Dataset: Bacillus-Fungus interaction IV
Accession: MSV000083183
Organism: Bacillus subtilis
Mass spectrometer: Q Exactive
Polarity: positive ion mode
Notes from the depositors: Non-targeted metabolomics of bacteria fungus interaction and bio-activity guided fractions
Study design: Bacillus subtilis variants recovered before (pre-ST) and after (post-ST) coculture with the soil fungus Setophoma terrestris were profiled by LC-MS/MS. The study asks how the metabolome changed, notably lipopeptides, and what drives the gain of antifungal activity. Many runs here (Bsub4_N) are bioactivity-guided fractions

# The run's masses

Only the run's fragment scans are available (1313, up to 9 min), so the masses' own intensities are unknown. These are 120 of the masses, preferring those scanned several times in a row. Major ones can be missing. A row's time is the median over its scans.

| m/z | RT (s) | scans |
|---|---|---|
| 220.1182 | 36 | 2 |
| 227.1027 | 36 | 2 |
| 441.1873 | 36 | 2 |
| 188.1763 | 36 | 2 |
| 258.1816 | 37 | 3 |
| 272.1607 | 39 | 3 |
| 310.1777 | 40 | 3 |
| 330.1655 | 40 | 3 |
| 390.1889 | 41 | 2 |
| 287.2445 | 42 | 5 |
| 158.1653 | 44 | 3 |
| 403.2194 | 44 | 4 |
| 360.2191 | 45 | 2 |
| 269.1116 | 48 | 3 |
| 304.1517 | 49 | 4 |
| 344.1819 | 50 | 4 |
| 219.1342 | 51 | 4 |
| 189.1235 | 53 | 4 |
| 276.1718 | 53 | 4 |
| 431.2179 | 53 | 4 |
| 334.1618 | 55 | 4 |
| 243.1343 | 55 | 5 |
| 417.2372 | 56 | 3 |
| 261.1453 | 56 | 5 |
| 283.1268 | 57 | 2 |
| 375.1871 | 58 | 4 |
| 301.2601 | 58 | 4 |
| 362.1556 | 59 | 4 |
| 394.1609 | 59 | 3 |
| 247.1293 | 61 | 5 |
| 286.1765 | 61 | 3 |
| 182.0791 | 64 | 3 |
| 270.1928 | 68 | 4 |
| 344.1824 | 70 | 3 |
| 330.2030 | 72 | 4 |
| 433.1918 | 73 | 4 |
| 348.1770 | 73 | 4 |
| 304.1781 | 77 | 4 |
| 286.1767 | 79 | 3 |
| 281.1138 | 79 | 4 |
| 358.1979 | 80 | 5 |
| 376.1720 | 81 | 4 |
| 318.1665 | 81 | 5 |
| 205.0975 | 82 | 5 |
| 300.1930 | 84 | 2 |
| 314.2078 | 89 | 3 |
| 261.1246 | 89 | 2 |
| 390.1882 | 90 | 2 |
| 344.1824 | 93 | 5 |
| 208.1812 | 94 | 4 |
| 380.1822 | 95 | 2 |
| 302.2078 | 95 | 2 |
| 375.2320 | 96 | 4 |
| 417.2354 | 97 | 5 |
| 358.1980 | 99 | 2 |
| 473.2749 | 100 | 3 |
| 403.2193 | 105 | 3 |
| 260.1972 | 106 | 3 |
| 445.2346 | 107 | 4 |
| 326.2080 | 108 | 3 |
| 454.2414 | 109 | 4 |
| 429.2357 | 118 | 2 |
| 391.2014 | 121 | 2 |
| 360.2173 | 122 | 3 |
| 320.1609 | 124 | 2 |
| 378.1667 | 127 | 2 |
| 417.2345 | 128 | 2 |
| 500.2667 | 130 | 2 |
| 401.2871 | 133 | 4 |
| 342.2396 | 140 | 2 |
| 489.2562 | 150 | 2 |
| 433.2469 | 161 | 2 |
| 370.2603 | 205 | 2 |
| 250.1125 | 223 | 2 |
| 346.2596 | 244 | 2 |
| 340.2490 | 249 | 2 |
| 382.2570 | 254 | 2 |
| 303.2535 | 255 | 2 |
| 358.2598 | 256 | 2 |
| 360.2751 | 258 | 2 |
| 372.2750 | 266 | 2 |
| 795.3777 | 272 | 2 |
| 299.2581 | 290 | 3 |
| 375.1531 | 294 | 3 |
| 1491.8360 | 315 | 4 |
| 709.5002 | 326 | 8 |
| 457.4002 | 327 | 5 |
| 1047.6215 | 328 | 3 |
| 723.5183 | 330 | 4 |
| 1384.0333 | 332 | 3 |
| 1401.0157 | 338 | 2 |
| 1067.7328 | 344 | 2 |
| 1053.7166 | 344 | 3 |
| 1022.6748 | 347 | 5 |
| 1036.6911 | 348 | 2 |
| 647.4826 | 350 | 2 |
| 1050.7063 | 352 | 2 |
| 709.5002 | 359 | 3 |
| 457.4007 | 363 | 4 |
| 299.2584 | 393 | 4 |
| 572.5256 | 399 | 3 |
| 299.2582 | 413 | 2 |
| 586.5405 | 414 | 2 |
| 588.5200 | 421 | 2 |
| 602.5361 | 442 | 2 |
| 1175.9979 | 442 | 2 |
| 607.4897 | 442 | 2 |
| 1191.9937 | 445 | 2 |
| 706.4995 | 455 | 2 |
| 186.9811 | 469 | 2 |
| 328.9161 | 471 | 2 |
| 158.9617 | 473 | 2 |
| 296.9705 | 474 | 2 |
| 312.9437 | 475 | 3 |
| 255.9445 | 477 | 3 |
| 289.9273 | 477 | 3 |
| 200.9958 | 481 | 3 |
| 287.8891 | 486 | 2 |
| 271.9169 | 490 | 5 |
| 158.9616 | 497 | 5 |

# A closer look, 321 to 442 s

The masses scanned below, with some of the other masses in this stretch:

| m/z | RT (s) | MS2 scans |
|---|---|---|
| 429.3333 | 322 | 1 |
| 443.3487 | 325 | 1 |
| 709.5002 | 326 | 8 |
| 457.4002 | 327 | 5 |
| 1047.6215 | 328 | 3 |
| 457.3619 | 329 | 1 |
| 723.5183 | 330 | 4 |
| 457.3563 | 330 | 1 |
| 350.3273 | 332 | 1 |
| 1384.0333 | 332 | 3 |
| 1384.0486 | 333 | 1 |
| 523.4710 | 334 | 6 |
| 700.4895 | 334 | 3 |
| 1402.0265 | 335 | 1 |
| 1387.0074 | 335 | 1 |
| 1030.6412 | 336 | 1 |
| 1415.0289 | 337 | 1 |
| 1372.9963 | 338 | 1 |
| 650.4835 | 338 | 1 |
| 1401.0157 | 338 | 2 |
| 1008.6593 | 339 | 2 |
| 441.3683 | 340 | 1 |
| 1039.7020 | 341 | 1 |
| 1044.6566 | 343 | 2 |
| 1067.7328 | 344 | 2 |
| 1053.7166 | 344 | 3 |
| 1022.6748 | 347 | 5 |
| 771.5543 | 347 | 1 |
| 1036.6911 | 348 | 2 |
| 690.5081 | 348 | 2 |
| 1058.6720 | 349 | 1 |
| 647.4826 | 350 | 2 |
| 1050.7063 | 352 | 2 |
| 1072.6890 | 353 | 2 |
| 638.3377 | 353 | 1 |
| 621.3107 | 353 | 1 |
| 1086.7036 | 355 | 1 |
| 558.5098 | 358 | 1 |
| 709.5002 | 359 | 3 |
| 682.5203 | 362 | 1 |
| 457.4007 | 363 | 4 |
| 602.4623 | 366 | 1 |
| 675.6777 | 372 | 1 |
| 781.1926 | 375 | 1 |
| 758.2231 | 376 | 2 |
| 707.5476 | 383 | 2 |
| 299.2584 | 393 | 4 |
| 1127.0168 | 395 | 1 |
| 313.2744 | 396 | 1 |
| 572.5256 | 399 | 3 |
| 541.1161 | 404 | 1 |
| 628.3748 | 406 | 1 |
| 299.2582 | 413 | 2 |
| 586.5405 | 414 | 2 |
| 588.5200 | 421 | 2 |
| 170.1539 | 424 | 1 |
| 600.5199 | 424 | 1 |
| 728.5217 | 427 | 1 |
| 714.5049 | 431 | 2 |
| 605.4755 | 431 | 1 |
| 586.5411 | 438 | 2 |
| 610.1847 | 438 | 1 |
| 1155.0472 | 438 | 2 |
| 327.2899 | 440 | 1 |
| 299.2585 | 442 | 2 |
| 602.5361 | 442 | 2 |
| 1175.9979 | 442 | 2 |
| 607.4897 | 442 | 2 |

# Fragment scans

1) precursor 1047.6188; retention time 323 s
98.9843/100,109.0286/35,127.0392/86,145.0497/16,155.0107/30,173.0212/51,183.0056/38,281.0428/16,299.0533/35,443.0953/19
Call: Tentative composition C50H96O20P+.
Peak formulas, by exact mass:
- 443.0953 C15H24O13P+
- 299.0533 C9H16O9P+
- 281.0428 C9H14O8P+
- 183.0056 C4H8O6P+
- 173.0212 C3H10O6P+
- 155.0107 C3H8O5P+
- 145.0497 C6H9O4+
- 127.0392 C6H7O3+
- 109.0286 C6H5O2+
- 98.9843 H4O4P+

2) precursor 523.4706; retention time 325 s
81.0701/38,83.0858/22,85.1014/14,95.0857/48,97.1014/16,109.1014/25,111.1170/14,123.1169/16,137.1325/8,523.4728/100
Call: Tentative composition C33H63O4+.
Peak formulas, by exact mass:
- 523.4728 C33H63O4+ (precursor)
- 137.1325 C10H17+
- 123.1169 C9H15+
- 111.1170 C8H15+
- 109.1014 C8H13+
- 97.1014 C7H13+
- 95.0857 C7H11+
- 85.1014 C6H13+
- 83.0858 C6H11+
- 81.0701 C6H9+

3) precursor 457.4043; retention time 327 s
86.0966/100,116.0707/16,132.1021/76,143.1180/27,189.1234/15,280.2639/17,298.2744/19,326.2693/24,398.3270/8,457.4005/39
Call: Fragments with one fitting formula: 143.1180 C7H15N2O+, 132.1021 C6H14NO2+, 116.0707 C5H10NO2+, 86.0966 C5H12N+. Often a marker: 86.0966 (leucine or isoleucine immonium); isomers are possible.

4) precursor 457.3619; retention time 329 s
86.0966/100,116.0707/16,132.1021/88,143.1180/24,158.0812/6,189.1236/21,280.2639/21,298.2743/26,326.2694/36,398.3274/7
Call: C25H49N2O5+; most likely C25H48N2O5 as [M+H]+. No structure assigned.
Peak formulas, by exact mass:
- 398.3274 C23H44NO4+ (C2H5NO lost)
- 326.2694 C19H36NO3+
- 298.2743 C18H36NO2+
- 280.2639 C18H34NO+
- 189.1236 C8H17N2O3+
- 158.0812 C7H12NO3+
- 143.1180 C7H15N2O+
- 132.1021 C6H14NO2+
- 116.0707 C5H10NO2+
- 86.0966 C5H12N+

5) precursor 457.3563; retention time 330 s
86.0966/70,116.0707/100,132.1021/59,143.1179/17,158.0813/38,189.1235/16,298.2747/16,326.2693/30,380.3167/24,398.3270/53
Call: Fragments with one fitting formula: 158.0813 C7H12NO3+, 143.1179 C7H15N2O+, 132.1021 C6H14NO2+, 116.0707 C5H10NO2+, 86.0966 C5H12N+. Often a marker: 86.0966 (leucine or isoleucine immonium); isomers are possible.

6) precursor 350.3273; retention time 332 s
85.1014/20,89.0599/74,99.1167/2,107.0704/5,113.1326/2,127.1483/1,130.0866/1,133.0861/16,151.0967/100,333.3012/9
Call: [M+NH4]+ of C19H40O4; a weak lead is 2-[2-(2-tridecoxyethoxy)ethoxy]ethanol, CCCCCCCCCCCCCOCCOCCOCCO or something close to it. Likely class: Organooxygen compounds.
Peak formulas, by exact mass:
- 333.3012 C19H41O4+ (NH3 lost)
- 151.0967 C6H15O4+
- 107.0704 C4H11O3+
- 85.1014 C6H13+

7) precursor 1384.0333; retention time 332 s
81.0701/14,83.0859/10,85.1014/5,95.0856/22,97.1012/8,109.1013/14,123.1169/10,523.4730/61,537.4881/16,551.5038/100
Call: The ion is C74H149N2O16P2+. This ion alone may not settle the call. Much of the strong signal is not assigned to this ion.

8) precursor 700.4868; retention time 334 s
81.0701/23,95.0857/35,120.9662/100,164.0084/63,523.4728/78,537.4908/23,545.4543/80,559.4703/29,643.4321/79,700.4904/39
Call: The ion is C36H72NNaO8P+.
Peak formulas, by exact mass:
- 700.4904 C36H72NNaO8P+ (precursor)
- 643.4321 C33H65NaO8P+ (C3H7N lost)
- 559.4703 C34H64NaO4+
- 545.4543 C33H62NaO4+
- 523.4728 C33H63O4+
- 164.0084 C2H8NNaO4P+
- 95.0857 C7H11+
- 81.0701 C6H9+

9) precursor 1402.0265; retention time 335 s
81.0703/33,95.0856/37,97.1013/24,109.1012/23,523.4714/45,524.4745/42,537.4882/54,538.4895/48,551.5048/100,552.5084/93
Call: Fragments with one fitting formula: 109.1012 C8H13+, 97.1013 C7H13+, 95.0856 C7H11+, 81.0703 C6H9+.

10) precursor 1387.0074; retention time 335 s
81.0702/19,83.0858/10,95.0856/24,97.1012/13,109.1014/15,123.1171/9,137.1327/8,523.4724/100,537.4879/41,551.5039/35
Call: Fragments with one fitting formula: 137.1327 C10H17+, 123.1171 C9H15+, 109.1014 C8H13+, 97.1012 C7H13+, 95.0856 C7H11+, 83.0858 C6H11+, 81.0702 C6H9+.

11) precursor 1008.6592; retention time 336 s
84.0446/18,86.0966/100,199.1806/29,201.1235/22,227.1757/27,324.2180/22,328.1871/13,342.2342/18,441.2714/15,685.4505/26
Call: C51H90N7O13+; most likely C51H89N7O13 as [M+H]+. No structure assigned.
Peak formulas, by exact mass:
- 342.2342 C12H32N5O6+
- 328.1871 C15H26N3O5+
- 227.1757 C12H23N2O2+
- 201.1235 C9H17N2O3+
- 199.1806 C11H23N2O+
- 86.0966 C5H12N+
- 84.0446 C4H6NO+

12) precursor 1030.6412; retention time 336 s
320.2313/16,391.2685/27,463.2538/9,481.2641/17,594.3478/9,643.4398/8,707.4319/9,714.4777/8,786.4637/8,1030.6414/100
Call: Appears at about the same time as scan 11, and together they fit one molecule, C51H89N7O13, as [M+H]+ there and [M+Na]+ here. That would make the ion C51H89N7NaO13+.
Structure candidates for C51H89N7O13 [M+Na]+, most likely first:
- Surfactin A, CC(C)CCCCCCCC1CC(=O)NC(CCC(=O)O)C(=O)NC(CC(C)C)C(=O)NC(CC(C)C)C(=O)NC(C(C)C)C(=O)NC(CC(=O)O)C(=O)NC(CC(C)C)C(=O)NC(CC(C)C)C(=O)O1: 17%
- CCC(C)C1NC(=O)C(CC(C)C)NC(=O)C(CC(=O)O)NC(=O)C(C(C)C)NC(=O)C(CC(C)C)NC(=O)C(CC(C)C)NC(=O)C(CCC(=O)O)NC(=O)CC(CCCCCCCC(C)C)OC1=O: 8%
- CCC(C)CCCCCCC1CC(=O)NC(CCC(=O)O)C(=O)NC(CC(C)C)C(=O)NC(CC(C)C)C(=O)NC(C(C)C)C(=O)NC(CC(=O)O)C(=O)NC(CC(C)C)C(=O)NC(CC(C)C)C(=O)O1: 8%
- CCC(C)CCCCCCC1CC(=O)NC(CCC(=O)O)C(=O)NC(CC(C)C)C(=O)NC(CC(C)C)C(=O)NC(C(C)C)C(=O)NC(CC(=O)O)C(=O)NC(CC(C)C)C(=O)NC(C(C)CC)C(=O)O1: 6%
- Gageostatin C, CCC(C)CC(C)CCCC=CC(=O)NC(CCC(=O)O)C(=O)NC(CC(C)C)C(=O)NC(CC(C)C)C(=O)NC(C(=O)NC(CC(=O)O)C(=O)NC(CC(C)C)C(=O)NC(CC(C)C)C(=O)O)C(C)C: 3%
- other: 58%
Peak formulas, by exact mass:
- 1030.6414 C51H89N7NaO13+ (precursor)
- 320.2313 C16H31N3NaO2+

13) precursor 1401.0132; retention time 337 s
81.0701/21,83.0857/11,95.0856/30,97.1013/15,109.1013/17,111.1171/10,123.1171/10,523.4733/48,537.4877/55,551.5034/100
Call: Fragments with one fitting formula: 123.1171 C9H15+, 111.1171 C8H15+, 109.1013 C8H13+, 97.1013 C7H13+, 95.0856 C7H11+, 83.0857 C6H11+, 81.0701 C6H9+.

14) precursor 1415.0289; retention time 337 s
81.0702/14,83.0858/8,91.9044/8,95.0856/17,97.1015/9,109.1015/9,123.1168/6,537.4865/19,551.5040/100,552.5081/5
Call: Fragments with one fitting formula: 123.1168 C9H15+, 109.1015 C8H13+, 97.1015 C7H13+, 95.0856 C7H11+, 83.0858 C6H11+, 81.0702 C6H9+.

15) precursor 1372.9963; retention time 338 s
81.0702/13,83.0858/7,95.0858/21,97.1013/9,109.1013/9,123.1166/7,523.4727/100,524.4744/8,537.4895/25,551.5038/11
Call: Fragments with one fitting formula: 123.1166 C9H15+, 109.1013 C8H13+, 97.1013 C7H13+, 95.0858 C7H11+, 83.0858 C6H11+, 81.0702 C6H9+.

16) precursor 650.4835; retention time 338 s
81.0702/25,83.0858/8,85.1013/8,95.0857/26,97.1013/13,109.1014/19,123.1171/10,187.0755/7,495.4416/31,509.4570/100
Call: Tentative composition C32H69NNaO10+. This ion alone may not settle the call.
Peak formulas, by exact mass:
- 495.4416 C31H59O4+
- 187.0755 C12H11O2+
- 123.1171 C9H15+
- 109.1014 C8H13+
- 97.1013 C7H13+
- 95.0857 C7H11+
- 85.1013 C6H13+
- 83.0858 C6H11+
- 81.0702 C6H9+

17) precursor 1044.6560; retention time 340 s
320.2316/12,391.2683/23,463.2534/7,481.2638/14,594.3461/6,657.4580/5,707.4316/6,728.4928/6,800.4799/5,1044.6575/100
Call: Level 2: Surfactin B | C52H91N7O13 | [M+Na]+ | N1C(=O)C(CC(=O)O)NC(=O)C(C(C)C)NC(=O)C(CC(C)C)NC(=O)C(CC(C)C)NC(=O)C(CCC(=O)O)NC(=O)CC(CCCCCCCCC(C)C)OC(=O)C(CC(C)C)NC(=O)C1CC(C)C Chain, branch and double-bond positions are not determined.
Peak formulas, by exact mass:
- 1044.6575 C52H91N7NaO13+ (precursor)
- 320.2316 C16H31N3NaO2+

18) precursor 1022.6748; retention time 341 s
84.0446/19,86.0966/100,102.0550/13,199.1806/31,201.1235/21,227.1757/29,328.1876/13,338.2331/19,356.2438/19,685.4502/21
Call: Elutes with scan 17, and together they fit one molecule, C52H91N7O13, as [M+Na]+ there and [M+H]+ here. So this ion is probably C52H92N7O13+.
Peak formulas, by exact mass:
- 227.1757 C12H23N2O2+
- 201.1235 C9H17N2O3+
- 199.1806 C11H23N2O+
- 102.0550 C4H8NO2+
- 86.0966 C5H12N+
- 84.0446 C4H6NO+

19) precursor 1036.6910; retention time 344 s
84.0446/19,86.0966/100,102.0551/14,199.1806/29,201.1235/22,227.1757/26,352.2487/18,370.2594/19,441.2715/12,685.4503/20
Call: C53H94N7O13+; most likely C53H93N7O13 as [M+H]+. No structure assigned.
Peak formulas, by exact mass:
- 227.1757 C12H23N2O2+
- 201.1235 C9H17N2O3+
- 199.1806 C11H23N2O+
- 102.0551 C4H8NO2+
- 86.0966 C5H12N+
- 84.0446 C4H6NO+

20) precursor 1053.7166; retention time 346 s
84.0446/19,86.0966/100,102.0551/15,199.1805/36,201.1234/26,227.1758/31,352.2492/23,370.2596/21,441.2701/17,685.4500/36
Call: Elutes with scan 19, and together they fit one molecule, C53H93N7O13, as [M+H]+ there and [M+NH4]+ here. [M+NH4]+ of C53H93N7O13; a weak lead is CCCCCCCCCCCCC1CC(=O)NC(CCC(=O)O)C(=O)NC(CC(C)C)C(=O)NC(CC(C)C)C(=O)NC(C(C)C)C(=O)NC(CC(=O)O)C(=O)NC(CC(C)C)C(=O)NC(CC(C)C)C(=O)O1 or something close to it.
Structure candidates for C53H93N7O13 [M+NH4]+, most likely first:
- CCCCCCCCCCCCC1CC(=O)NC(CCC(=O)O)C(=O)NC(CC(C)C)C(=O)NC(CC(C)C)C(=O)NC(C(C)C)C(=O)NC(CC(=O)O)C(=O)NC(CC(C)C)C(=O)NC(CC(C)C)C(=O)O1: 6%
- Surfactin C, CC(C)CCCCCCCCCC1CC(O)=NC(CCC(=O)O)C(O)=NC(CC(C)C)C(O)=NC(CC(C)C)C(O)=NC(C(C)C)C(O)=NC(CC(=O)O)C(O)=NC(CC(C)C)C(O)=NC(CC(C)C)C(=O)O1: 6%
- other: 88%
Peak formulas, by exact mass:
- 227.1758 C12H23N2O2+
- 201.1234 C9H17N2O3+
- 199.1805 C11H23N2O+
- 102.0551 C4H8NO2+
- 86.0966 C5H12N+
- 84.0446 C4H6NO+

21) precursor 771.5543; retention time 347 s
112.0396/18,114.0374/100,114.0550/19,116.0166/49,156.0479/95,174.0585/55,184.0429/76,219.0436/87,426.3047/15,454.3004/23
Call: Fragments with one fitting formula: 114.0550 C5H8NO2+, 112.0396 C5H6NO2+.

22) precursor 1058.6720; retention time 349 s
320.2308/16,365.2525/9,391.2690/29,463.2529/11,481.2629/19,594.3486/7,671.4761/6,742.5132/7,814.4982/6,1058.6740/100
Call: Elutes with scan 20, and the two masses fit one molecule, C53H93N7O13, as [M+NH4]+ there and [M+Na]+ here. That would make the ion C53H93N7NaO13+.
Peak formulas, by exact mass:
- 1058.6740 C53H93N7NaO13+ (precursor)
- 814.4982 C43H68N5O10+

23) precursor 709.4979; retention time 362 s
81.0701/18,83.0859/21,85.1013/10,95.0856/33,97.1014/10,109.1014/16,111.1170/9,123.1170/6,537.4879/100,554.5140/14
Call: Fragments with one fitting formula: 123.1170 C9H15+, 111.1170 C8H15+, 109.1014 C8H13+, 97.1014 C7H13+, 95.0856 C7H11+, 85.1013 C6H13+, 83.0859 C6H11+, 81.0701 C6H9+.

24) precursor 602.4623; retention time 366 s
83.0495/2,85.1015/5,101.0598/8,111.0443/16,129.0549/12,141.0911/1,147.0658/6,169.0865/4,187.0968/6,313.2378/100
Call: Fragments with one fitting formula: 147.0658 C6H11O4+, 129.0549 C6H9O3+, 111.0443 C6H7O2+, 101.0598 C5H9O2+. Formula candidates: C33H64NO8+, score 0.47.

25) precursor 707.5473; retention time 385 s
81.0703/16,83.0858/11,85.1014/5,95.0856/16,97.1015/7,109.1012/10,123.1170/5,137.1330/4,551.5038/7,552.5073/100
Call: Fragments with one fitting formula: 123.1170 C9H15+, 109.1012 C8H13+, 97.1015 C7H13+, 95.0856 C7H11+, 85.1014 C6H13+, 83.0858 C6H11+, 81.0703 C6H9+.

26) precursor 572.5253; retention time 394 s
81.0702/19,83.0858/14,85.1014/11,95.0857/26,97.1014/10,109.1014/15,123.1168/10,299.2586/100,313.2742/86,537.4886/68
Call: Lipid: DG 15:0_16:0 (C34H66O5, [M+NH4]+).
Peak formulas, by exact mass:
- 537.4886 C34H65O4+ (H2O + NH3 lost)
- 313.2742 C19H37O3+
- 299.2586 C18H35O3+
- 123.1168 C9H15+
- 109.1014 C8H13+
- 97.1014 C7H13+
- 95.0857 C7H11+
- 85.1014 C6H13+
- 83.0858 C6H11+
- 81.0702 C6H9+

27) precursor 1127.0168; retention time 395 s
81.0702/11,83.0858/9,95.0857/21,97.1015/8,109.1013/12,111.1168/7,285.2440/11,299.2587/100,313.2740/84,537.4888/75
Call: Appears at about the same time as scan 26, and the two masses fit one molecule, C34H66O5, as [M+NH4]+ there and [2M+NH4]+ here. So this ion is probably C68H136NO10+.
Peak formulas, by exact mass:
- 313.2740 C19H37O3+
- 299.2587 C18H35O3+
- 111.1168 C8H15+
- 109.1013 C8H13+
- 97.1015 C7H13+
- 95.0857 C7H11+
- 83.0858 C6H11+
- 81.0702 C6H9+

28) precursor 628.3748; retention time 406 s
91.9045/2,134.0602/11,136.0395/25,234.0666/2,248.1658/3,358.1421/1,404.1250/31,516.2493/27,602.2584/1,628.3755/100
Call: Level 2: Bemotrizinol | C38H49N3O5 | [M+H]+ | CCCCC(CC)COc1ccc(-c2nc(-c3ccc(OC)cc3)nc(-c3ccc(OCC(CC)CCCC)cc3O)n2)c(O)c1.
Peak formulas, by exact mass:
- 628.3755 C38H50N3O5+ (precursor)
- 516.2493 C30H34N3O5+
- 404.1250 C22H18N3O5+
- 248.1658 C15H22NO2+
- 136.0395 C7H6NO2+
- 134.0602 C8H8NO+

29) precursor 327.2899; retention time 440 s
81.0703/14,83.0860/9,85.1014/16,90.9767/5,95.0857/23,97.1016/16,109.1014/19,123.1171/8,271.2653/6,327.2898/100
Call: The ion is C20H39O3+.
Peak formulas, by exact mass:
- 327.2898 C20H39O3+ (precursor)
- 123.1171 C9H15+
- 109.1014 C8H13+
- 97.1016 C7H13+
- 95.0857 C7H11+
- 85.1014 C6H13+
- 83.0860 C6H11+
- 81.0703 C6H9+

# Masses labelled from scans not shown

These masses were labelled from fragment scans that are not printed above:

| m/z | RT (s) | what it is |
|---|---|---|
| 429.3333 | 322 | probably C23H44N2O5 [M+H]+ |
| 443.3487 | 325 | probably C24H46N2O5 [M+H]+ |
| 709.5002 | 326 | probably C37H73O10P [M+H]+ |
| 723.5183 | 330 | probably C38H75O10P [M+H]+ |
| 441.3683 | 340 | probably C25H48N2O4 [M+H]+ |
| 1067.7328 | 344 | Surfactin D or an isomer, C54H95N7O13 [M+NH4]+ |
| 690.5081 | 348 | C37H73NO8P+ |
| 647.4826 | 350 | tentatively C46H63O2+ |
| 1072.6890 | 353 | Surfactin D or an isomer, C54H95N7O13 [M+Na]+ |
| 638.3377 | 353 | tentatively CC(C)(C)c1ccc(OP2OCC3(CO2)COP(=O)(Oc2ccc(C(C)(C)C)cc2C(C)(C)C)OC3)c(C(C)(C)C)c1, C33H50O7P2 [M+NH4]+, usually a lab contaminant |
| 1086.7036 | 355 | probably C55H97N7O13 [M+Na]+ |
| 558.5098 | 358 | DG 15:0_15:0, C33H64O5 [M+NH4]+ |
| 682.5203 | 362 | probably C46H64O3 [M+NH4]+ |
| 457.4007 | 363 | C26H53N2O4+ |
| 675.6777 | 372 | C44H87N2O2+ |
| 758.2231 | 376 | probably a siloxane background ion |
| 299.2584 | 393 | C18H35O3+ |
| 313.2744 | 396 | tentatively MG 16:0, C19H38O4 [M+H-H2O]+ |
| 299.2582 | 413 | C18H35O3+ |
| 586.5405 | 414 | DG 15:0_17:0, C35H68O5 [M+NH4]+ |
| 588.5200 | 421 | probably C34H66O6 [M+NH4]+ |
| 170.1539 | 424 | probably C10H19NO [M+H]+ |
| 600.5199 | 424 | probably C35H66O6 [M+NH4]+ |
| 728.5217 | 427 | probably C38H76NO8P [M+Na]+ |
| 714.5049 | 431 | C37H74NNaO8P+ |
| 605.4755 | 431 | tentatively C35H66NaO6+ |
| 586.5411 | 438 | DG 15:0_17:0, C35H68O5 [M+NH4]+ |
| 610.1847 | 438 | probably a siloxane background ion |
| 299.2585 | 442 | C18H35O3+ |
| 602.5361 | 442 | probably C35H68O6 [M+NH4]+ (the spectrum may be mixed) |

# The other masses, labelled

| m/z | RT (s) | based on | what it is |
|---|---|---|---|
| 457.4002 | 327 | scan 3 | unlabelled |
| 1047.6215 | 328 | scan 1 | tentatively C50H96O20P+ |
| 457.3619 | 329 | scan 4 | probably C25H48N2O5 [M+H]+ |
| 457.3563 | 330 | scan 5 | unlabelled |
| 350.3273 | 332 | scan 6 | tentatively 2-[2-(2-tridecoxyethoxy)ethoxy]ethanol or an isomer, C19H40O4 [M+NH4]+, usually a lab contaminant |
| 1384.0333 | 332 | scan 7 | probably C74H149N2O16P2+ (the spectrum may be mixed) |
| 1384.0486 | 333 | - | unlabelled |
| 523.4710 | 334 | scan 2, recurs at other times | tentatively C33H63O4+ (perhaps background, or a peak's tail) |
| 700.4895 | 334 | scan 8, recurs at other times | C36H72NNaO8P+ (perhaps background, or a peak's tail) |
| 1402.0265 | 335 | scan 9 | unlabelled |
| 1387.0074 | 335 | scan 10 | unlabelled |
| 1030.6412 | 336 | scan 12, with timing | probably [M+Na]+ of the molecule that gives 1008.6593 (C51H89N7O13) |
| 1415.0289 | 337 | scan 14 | unlabelled |
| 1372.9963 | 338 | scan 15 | unlabelled |
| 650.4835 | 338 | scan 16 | tentatively C32H69NNaO10+ |
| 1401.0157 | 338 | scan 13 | unlabelled |
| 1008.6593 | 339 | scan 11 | probably C51H89N7O13 [M+H]+ |
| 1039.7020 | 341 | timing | probably [M+NH4]+ of the molecule that gives 1044.6566 (putatively Surfactin B or an isomer) |
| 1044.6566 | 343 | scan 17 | putatively Surfactin B or an isomer, C52H91N7O13 [M+Na]+ |
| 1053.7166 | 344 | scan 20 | tentatively CCCCCCCCCCCCC1CC(=O)NC(CCC(=O)O)C(=O)NC(CC(C)C)C(=O)NC(CC(C)C)C(=O)NC(C(C)C)C(=O)NC(CC(=O)O)C(=O)NC(CC(C)C)C(=O)NC(CC(C)C)C(=O)O1 or an isomer, C53H93N7O13 [M+NH4]+ |
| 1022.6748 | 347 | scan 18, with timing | probably [M+H]+ of the molecule that gives 1044.6566 (putatively Surfactin B or an isomer) |
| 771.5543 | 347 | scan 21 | unlabelled |
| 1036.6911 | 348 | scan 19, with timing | probably [M+H]+ of the molecule that gives 1053.7166 (C53H93N7O13) |
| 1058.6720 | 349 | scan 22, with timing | probably [M+Na]+ of the molecule that gives 1053.7166 (C53H93N7O13) |
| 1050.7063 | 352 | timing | probably [M+H]+ of the molecule that gives 1072.6890 (Surfactin D or an isomer) |
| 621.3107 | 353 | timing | probably [M+H]+ of the molecule that gives 638.3377 (C33H50O7P2), usually a lab contaminant |
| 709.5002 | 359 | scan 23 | unlabelled |
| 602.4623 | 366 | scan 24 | unlabelled |
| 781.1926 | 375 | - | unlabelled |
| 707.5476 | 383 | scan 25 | unlabelled |
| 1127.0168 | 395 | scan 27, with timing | probably [2M+NH4]+ of the molecule that gives 572.5256 (DG 15:0_16:0) |
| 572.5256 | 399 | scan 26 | DG 15:0_16:0, C34H66O5 [M+NH4]+ |
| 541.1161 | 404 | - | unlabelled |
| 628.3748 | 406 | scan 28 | putatively Bemotrizinol, C38H49N3O5 [M+H]+, usually a lab contaminant |
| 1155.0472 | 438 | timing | probably [2M+NH4]+ of the molecule that gives 586.5411 (DG 15:0_17:0) |
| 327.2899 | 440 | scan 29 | C20H39O3+ |
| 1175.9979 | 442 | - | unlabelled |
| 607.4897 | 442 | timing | probably [M+Na]+ of the molecule that gives 602.5361 (C35H68O6) |

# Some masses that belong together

- At 339 s, 2 masses probably come from one molecule, C51H89N7O13: 1008.6593 [M+H]+ and 1030.6412 [M+Na]+.
- At 343 s, 3 masses probably come from one molecule, putatively Surfactin B or an isomer (C52H91N7O13): 1044.6566 [M+Na]+, 1022.6748 [M+H]+ and 1039.7020 [M+NH4]+.
- At 344 s, 3 masses probably come from one molecule, tentatively CCCCCCCCCCCCC1CC(=O)NC(CCC(=O)O)C(=O)NC(CC(C)C)C(=O)NC(CC(C)C)C(=O)NC(C(C)C)C(=O)NC(CC(=O)O)C(=O)NC(CC(C)C)C(=O)NC(CC(C)C)C(=O)O1 or an isomer (C53H93N7O13): 1053.7166 [M+NH4]+, 1036.6911 [M+H]+ and 1058.6720 [M+Na]+.
- At 353 s, 2 masses probably come from one molecule, Surfactin D or an isomer (C54H95N7O13): 1072.6890 [M+Na]+ and 1050.7063 [M+H]+.
- At 353 s, 2 masses probably come from one molecule, tentatively CC(C)(C)c1ccc(OP2OCC3(CO2)COP(=O)(Oc2ccc(C(C)(C)C)cc2C(C)(C)C)OC3)c(C(C)(C)C)c1 (C33H50O7P2), usually a lab contaminant: 638.3377 [M+NH4]+ and 621.3107 [M+H]+.
- At 399 s, 2 masses probably come from one molecule, DG 15:0_16:0 (C34H66O5): 572.5256 [M+NH4]+ and 1127.0168 [2M+NH4]+.
- At 438 s, 2 masses probably come from one molecule, DG 15:0_17:0 (C35H68O5): 586.5411 [M+NH4]+ and 1155.0472 [2M+NH4]+.
- At 442 s, 2 masses probably come from one molecule, C35H68O6: 602.5361 [M+NH4]+ and 607.4897 [M+Na]+.